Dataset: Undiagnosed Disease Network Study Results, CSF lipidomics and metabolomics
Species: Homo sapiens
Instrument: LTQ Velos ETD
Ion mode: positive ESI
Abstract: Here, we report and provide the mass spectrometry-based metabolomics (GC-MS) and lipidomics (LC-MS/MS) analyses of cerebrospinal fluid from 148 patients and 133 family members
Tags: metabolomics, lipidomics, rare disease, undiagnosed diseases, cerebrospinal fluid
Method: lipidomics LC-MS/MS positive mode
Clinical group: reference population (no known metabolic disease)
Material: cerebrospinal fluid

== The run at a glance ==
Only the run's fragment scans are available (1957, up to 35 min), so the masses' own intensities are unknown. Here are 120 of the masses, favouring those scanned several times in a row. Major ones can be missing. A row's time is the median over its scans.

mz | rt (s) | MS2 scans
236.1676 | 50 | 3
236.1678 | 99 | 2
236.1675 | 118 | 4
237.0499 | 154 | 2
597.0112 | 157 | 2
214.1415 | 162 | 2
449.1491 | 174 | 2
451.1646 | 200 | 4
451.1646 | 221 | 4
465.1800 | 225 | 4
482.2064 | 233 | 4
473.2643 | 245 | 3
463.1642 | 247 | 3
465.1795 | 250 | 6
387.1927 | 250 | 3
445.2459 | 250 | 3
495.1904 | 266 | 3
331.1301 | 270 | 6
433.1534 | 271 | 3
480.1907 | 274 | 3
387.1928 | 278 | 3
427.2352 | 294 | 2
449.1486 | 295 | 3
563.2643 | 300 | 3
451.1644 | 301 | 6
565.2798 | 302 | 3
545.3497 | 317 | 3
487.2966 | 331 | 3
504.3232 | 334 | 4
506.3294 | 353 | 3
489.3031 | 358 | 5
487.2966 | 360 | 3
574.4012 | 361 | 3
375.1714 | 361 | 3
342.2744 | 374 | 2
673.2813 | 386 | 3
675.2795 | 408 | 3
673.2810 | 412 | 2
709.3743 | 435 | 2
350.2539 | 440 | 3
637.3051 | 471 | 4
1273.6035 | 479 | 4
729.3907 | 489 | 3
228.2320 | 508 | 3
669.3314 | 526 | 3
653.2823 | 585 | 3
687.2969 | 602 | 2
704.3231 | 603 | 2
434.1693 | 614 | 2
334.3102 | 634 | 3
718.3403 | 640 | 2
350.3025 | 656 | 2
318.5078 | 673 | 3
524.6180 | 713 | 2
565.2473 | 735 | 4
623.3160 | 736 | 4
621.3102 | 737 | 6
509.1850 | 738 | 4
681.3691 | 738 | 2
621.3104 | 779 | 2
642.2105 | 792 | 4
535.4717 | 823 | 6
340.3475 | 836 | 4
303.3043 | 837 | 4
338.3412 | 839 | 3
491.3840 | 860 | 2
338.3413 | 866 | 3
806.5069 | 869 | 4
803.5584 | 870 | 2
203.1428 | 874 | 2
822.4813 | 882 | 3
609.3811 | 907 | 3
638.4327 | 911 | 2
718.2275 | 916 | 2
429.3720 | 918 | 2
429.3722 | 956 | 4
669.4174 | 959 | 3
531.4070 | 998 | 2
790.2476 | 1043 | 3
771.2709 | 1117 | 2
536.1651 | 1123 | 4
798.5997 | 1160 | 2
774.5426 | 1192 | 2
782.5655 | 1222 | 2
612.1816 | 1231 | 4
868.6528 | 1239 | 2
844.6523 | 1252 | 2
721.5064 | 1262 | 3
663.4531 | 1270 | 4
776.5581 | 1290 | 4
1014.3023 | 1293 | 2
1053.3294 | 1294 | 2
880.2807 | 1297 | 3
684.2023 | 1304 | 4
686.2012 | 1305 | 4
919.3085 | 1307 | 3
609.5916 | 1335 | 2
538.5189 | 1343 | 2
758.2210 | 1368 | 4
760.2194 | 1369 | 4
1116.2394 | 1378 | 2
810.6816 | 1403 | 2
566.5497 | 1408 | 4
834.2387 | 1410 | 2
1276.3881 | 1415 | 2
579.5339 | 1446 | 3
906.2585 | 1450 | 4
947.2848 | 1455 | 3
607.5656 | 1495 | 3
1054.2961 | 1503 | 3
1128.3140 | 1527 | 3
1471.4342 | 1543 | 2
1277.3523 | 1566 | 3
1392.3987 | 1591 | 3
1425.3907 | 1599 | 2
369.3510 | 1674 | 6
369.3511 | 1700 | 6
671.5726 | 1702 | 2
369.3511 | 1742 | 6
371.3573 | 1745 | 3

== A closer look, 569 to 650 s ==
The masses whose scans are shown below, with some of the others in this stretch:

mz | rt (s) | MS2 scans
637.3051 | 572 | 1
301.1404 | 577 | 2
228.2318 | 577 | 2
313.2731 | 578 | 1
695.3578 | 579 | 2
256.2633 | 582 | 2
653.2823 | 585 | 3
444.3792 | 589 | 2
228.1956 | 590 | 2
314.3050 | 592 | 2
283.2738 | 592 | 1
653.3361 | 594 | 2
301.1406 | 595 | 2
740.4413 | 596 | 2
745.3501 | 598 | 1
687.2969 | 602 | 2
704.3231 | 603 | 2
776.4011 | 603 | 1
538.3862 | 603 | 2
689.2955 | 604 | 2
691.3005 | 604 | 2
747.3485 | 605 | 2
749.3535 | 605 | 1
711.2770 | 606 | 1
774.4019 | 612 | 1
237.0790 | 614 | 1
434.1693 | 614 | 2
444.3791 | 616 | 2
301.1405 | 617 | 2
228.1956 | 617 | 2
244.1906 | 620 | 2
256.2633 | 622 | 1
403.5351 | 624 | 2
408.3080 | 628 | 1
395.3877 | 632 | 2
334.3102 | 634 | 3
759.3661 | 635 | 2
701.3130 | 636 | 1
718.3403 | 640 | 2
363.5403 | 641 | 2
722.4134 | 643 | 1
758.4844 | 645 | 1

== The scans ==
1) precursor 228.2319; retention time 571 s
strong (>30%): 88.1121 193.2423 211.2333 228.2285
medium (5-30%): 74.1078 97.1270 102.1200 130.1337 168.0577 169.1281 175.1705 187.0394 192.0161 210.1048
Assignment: Fragments with one fitting formula: 88.1121 C5H14N+. No formula scored well. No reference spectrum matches.

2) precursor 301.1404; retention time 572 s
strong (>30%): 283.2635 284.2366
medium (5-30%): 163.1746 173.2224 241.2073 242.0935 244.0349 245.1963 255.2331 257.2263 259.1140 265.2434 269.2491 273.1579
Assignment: Tentative composition C16H22NaO4+. This ion alone may not settle the call.

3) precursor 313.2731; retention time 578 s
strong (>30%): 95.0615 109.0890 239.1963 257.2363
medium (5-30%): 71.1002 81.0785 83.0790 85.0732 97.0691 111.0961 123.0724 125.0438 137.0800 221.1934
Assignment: Tentative composition C19H37O3+. A better scan would help confirm this. Some main peaks are unassigned, so the spectrum may be mixed.

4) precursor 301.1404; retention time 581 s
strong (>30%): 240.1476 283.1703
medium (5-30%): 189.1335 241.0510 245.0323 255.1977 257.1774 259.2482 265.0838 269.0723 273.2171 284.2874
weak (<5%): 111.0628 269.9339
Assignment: Composition C16H22NaO4+; not identified further. This ion alone may not settle the call.

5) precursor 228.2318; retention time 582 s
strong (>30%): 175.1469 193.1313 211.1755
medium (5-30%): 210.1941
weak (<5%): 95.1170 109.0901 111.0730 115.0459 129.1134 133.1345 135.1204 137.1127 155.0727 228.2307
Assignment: Composition C14H30NO+; not identified further. A better scan would help confirm this. Some main peaks are unassigned, so the spectrum may be mixed.

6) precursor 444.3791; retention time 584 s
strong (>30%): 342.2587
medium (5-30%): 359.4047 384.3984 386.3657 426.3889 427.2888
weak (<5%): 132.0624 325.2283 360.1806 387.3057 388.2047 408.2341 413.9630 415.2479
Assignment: Tentative composition C24H50N3O4+. A better scan would help confirm this. Some main peaks are unassigned, so the spectrum may be mixed.

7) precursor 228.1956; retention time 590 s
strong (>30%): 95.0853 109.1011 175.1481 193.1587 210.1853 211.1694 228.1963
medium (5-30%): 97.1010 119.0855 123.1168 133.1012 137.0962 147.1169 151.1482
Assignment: Composition C13H26NO2+; not identified further. Estimated probability 1.00.
Annotated peaks:
  95.0853 C7H11+
  97.1010 C7H13+
  109.1011 C8H13+
  119.0855 C9H11+
  123.1168 C9H15+
  133.1012 C10H13+
  147.1169 C11H15+
  151.1482 C11H19+ loss of C2H7NO2
  175.1481 C13H19+ loss of 2 H2O + NH3
  193.1587 C13H21O+ loss of H2O + NH3
  210.1853 C13H24NO+ loss of H2O
  211.1694 C13H23O2+ loss of NH3
  228.1963 C13H26NO2+ precursor

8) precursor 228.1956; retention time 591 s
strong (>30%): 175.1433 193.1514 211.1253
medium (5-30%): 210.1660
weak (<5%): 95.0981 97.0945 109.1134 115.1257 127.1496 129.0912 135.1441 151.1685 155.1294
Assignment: Tentative composition C13H26NO2+. A better scan would help confirm this. Some main peaks are unassigned, so the spectrum may be mixed.

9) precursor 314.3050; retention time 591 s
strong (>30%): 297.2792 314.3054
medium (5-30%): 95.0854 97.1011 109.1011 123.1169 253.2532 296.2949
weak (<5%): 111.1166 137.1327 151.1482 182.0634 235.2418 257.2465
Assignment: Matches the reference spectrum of Heptadecanoyl Ethanolamide. Formula C19H39NO2, ion [M+H]+, structure C(C)CCCCCCCCCCCCCCC(=O)NCCO. Lipid shorthand: NAE 17:0. Chain isomers are possible. Class: Organonitrogen compounds.
Annotated peaks:
  95.0854 C7H11+
  97.1011 C7H13+
  109.1011 C8H13+
  111.1166 C8H15+
  123.1169 C9H15+
  253.2532 C17H33O+ loss of C2H7NO
  296.2949 C19H38NO+ loss of H2O
  297.2792 C19H37O2+ loss of NH3
  314.3054 C19H40NO2+ precursor

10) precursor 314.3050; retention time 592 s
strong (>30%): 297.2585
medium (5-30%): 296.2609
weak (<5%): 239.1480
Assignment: Composition C19H40NO2+; not identified further. Some main peaks are unassigned, so the spectrum may be mixed.

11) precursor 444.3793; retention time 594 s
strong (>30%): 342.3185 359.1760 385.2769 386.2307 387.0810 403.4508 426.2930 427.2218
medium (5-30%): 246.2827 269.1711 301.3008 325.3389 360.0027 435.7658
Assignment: Tentative composition C24H50N3O4+. A better scan would help confirm this. Some main peaks are unassigned, so the spectrum may be mixed.

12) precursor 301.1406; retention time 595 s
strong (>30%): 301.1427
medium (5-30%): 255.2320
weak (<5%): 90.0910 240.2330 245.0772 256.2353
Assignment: Tentative composition C16H22NaO4+. A better scan would help confirm this.

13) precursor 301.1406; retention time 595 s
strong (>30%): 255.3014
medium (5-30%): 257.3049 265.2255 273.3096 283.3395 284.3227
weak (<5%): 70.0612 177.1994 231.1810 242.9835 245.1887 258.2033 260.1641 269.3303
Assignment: Tentative composition C16H22NaO4+. A better scan would help confirm this.

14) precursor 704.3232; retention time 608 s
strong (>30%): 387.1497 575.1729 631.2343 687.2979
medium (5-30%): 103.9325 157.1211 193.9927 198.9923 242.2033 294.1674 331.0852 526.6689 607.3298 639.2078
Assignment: Formula only (level 4): ion C38H44F2N5O6+; adduct uncertain.
Annotated peaks:
  242.2033 C13H25FN3+
  294.1674 C17H22F2NO+
  331.0852 C12H13F2N4O5+
  575.1729 C30H25F2N4O6+
  631.2343 C34H33F2N4O6+ loss of C4H11N
  687.2979 C38H41F2N4O6+ loss of NH3

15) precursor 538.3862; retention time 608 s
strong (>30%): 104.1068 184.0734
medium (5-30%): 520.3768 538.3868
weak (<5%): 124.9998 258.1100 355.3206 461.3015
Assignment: Fragments are those of a lysophosphatidylcholine. Mass fits LPC 19:0, C27H56NO7P, as [M+H]+.
Annotated peaks:
  104.1068 C5H14NO+
  184.0734 C5H15NO4P+
  520.3768 C27H55NO6P+ loss of H2O
  538.3868 C27H57NO7P+ precursor

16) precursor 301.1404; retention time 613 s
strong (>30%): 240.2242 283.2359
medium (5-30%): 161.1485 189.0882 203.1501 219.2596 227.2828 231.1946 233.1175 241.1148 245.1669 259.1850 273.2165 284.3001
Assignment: Composition C16H22NaO4+; not identified further. This ion alone may not settle the call.

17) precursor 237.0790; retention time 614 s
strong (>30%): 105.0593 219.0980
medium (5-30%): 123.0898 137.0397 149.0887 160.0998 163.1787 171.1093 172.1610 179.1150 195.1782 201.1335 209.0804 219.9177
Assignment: Tentative composition C12H14ClN2O+. A better scan would help confirm this. Some main peaks are unassigned, so the spectrum may be mixed.

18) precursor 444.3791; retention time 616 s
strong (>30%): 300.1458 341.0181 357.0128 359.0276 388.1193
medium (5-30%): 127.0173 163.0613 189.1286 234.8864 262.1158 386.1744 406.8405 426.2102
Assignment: Reads as siloxane background ion. A better scan would help confirm this. Estimated probability 0.93.

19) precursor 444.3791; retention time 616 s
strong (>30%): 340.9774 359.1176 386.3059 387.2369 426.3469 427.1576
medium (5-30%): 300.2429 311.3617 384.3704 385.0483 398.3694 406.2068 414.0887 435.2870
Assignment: Reads as siloxane background ion. A better scan would help confirm this. Estimated probability 0.93.

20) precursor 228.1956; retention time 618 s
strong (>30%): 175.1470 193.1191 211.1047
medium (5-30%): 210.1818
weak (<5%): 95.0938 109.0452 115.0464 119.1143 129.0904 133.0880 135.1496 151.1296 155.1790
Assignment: Composition C13H26NO2+; not identified further. A better scan would help confirm this. Some main peaks are unassigned, so the spectrum may be mixed.

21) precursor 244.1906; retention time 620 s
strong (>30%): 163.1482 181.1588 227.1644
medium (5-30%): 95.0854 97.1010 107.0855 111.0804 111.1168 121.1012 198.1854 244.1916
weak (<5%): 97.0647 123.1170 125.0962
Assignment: Composition C13H26NO3+; not identified further. Estimated probability 1.00.
Annotated peaks:
  95.0854 C7H11+
  97.1010 C7H13+
  107.0855 C8H11+
  111.0804 C7H11O+
  111.1168 C8H15+
  121.1012 C9H13+
  123.1170 C9H15+
  125.0962 C8H13O+
  163.1482 C12H19+
  181.1588 C12H21O+ loss of CH5NO2
  198.1854 C12H24NO+ loss of CH2O2
  227.1644 C13H23O3+ loss of NH3
  244.1916 C13H26NO3+ precursor

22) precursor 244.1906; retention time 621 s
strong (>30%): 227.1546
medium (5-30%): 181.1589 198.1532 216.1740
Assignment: Composition C13H26NO3+; not identified further. A better scan would help confirm this. Some main peaks are unassigned, so the spectrum may be mixed.

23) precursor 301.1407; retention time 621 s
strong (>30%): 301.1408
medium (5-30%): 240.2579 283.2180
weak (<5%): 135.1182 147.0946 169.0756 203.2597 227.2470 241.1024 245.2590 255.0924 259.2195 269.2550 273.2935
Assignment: Composition C16H22NaO4+; not identified further. This ion alone may not settle the call.

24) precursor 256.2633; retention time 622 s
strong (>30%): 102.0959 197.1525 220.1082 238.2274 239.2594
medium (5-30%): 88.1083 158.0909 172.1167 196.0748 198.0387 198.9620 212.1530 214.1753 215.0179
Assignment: Tentative composition C16H34NO+.

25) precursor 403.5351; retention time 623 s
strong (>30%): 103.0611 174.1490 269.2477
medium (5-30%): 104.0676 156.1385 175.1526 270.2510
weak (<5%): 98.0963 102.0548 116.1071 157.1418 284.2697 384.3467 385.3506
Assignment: Fragments with one fitting formula: 174.1490 C9H20NO2+, 156.1385 C9H18NO+. No formula scored well. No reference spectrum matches.

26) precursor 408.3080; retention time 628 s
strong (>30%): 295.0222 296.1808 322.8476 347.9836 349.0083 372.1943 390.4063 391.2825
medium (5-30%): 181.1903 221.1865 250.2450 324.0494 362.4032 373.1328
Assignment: Tentative composition C22H43NNaO4+. A better scan would help confirm this. Some main peaks are unassigned, so the spectrum may be mixed.

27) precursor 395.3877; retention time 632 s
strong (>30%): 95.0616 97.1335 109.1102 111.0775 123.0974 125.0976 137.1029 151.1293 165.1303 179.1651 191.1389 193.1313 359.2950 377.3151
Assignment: Composition C26H51O2+; not identified further. A better scan would help confirm this. Some main peaks are unassigned, so the spectrum may be mixed.

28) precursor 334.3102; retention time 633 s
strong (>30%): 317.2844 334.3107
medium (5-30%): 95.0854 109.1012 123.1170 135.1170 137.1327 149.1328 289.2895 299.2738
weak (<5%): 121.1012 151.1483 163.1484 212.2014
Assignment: Composition C22H40NO+; not identified further. Estimated probability 1.00.
Annotated peaks:
  95.0854 C7H11+
  109.1012 C8H13+
  121.1012 C9H13+
  123.1170 C9H15+
  135.1170 C10H15+
  137.1327 C10H17+
  149.1328 C11H17+
  151.1483 C11H19+
  163.1484 C12H19+
  212.2014 C13H26NO+
  289.2895 C21H37+ loss of CH3NO
  299.2738 C22H35+ loss of H2O + NH3
  317.2844 C22H37O+ loss of NH3
  334.3107 C22H40NO+ precursor

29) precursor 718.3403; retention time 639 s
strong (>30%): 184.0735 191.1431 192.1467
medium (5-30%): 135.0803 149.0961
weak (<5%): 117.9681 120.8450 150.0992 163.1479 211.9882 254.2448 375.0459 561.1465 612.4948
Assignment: Fragments with one fitting formula: 149.0961 C10H13O+, 135.0803 C9H11O+. No formula scored well. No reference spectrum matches.

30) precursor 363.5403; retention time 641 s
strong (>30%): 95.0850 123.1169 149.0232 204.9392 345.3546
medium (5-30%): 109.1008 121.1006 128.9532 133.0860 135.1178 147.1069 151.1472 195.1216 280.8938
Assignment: Fragments with one fitting formula: 133.0860 C6H13O3+, 123.1169 C9H15+, 109.1008 C8H13+, 95.0850 C7H11+. No formula scored well. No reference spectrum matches.

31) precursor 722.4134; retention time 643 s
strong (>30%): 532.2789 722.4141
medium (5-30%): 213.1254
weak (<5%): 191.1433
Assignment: [M+Na]+ of C42H57N3O6; best candidate, uncertain: Antioxidant TH-1790, Cc1cc(C(C)(C)C)c(O)c(C)c1Cn1c(=O)n(Cc2c(C)cc(C(C)(C)C)c(O)c2C)c(=O)n(Cc2c(C)cc(C(C)(C)C)c(O)c2C)c1=O. Estimated probability 0.57.
Ranked candidates for C42H57N3O6 [M+Na]+:
  Antioxidant TH-1790, Cc1cc(C(C)(C)C)c(O)c(C)c1Cn1c(=O)n(Cc2c(C)cc(C(C)(C)C)c(O)c2C)c(=O)n(Cc2c(C)cc(C(C)(C)C)c(O)c2C)c1=O, p=0.57
  CCc1cc(Cn2c(=O)n(Cc3cc(CC)c(O)c(C(C)(C)C)c3)c(=O)n(Cc3cc(CC)c(O)c(C(C)(C)C)c3)c2=O)cc(C(C)(C)C)c1O, p=0.04
  CC(C)c1cc(Cn2c(=O)n(Cc3cc(C(C)C)c(O)c(C(C)C)c3)c(=O)n(Cc3cc(C(C)C)c(O)c(C(C)C)c3)c2=O)cc(C(C)C)c1O, p=0.04
  none of these, p=0.35
Annotated peaks:
  191.1433 C13H19O+
  213.1254 C13H18NaO+
  722.4141 C42H57N3NaO6+ precursor

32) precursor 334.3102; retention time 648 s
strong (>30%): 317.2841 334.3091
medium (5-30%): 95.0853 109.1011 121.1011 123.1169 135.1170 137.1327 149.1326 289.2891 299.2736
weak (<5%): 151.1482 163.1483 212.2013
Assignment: Composition C22H40NO+; not identified further. Estimated probability 1.00.
Annotated peaks:
  95.0853 C7H11+
  109.1011 C8H13+
  121.1011 C9H13+
  123.1169 C9H15+
  135.1170 C10H15+
  137.1327 C10H17+
  149.1326 C11H17+
  151.1482 C11H19+
  163.1483 C12H19+
  289.2891 C21H37+ loss of CH3NO
  299.2736 C22H35+ loss of H2O + NH3
  317.2841 C22H37O+ loss of NH3
  334.3091 C22H40NO+ precursor

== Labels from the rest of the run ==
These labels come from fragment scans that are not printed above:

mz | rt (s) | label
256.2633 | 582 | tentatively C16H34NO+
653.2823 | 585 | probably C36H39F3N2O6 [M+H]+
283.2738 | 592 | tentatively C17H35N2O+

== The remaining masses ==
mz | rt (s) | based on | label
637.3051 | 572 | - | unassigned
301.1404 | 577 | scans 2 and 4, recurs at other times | tentatively C16H22NaO4+ (perhaps background, or a peak's tail)
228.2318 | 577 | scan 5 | probably C14H30NO+ (the spectrum may be mixed)
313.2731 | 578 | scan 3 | tentatively C19H37O3+ (the spectrum may be mixed)
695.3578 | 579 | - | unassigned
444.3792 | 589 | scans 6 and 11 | tentatively C24H50N3O4+ (the spectrum may be mixed)
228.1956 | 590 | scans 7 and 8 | C13H26NO2+
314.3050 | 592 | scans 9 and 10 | putatively Heptadecanoyl Ethanolamide or an isomer, C19H39NO2 [M+H]+
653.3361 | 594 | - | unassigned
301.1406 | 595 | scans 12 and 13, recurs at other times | tentatively C16H22NaO4+ (perhaps background, or a peak's tail)
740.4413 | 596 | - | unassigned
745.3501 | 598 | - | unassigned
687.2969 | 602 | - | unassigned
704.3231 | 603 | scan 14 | C38H44F2N5O6+
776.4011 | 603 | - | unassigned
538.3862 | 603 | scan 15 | LPC 19:0, C27H56NO7P [M+H]+
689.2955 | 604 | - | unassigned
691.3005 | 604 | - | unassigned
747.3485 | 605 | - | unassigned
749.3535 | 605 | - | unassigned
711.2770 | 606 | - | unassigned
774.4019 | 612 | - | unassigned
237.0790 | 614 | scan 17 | tentatively C12H14ClN2O+ (the spectrum may be mixed)
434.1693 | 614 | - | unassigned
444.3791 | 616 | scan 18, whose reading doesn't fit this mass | unassigned
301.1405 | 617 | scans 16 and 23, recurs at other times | probably C16H22NaO4+ (perhaps background, or a peak's tail)
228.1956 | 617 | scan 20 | probably C13H26NO2+ (the spectrum may be mixed)
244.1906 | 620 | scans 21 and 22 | C13H26NO3+
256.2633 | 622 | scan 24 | tentatively C16H34NO+
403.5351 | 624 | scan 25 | unassigned
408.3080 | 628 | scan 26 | tentatively C22H43NNaO4+ (the spectrum may be mixed)
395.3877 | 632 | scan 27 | probably C26H51O2+ (the spectrum may be mixed)
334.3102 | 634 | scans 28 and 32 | C22H40NO+
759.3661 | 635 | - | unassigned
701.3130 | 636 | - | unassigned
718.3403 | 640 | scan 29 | unassigned
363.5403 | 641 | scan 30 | unassigned
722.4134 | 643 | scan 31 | tentatively Antioxidant TH-1790, C42H57N3O6 [M+Na]+, usually a lab contaminant
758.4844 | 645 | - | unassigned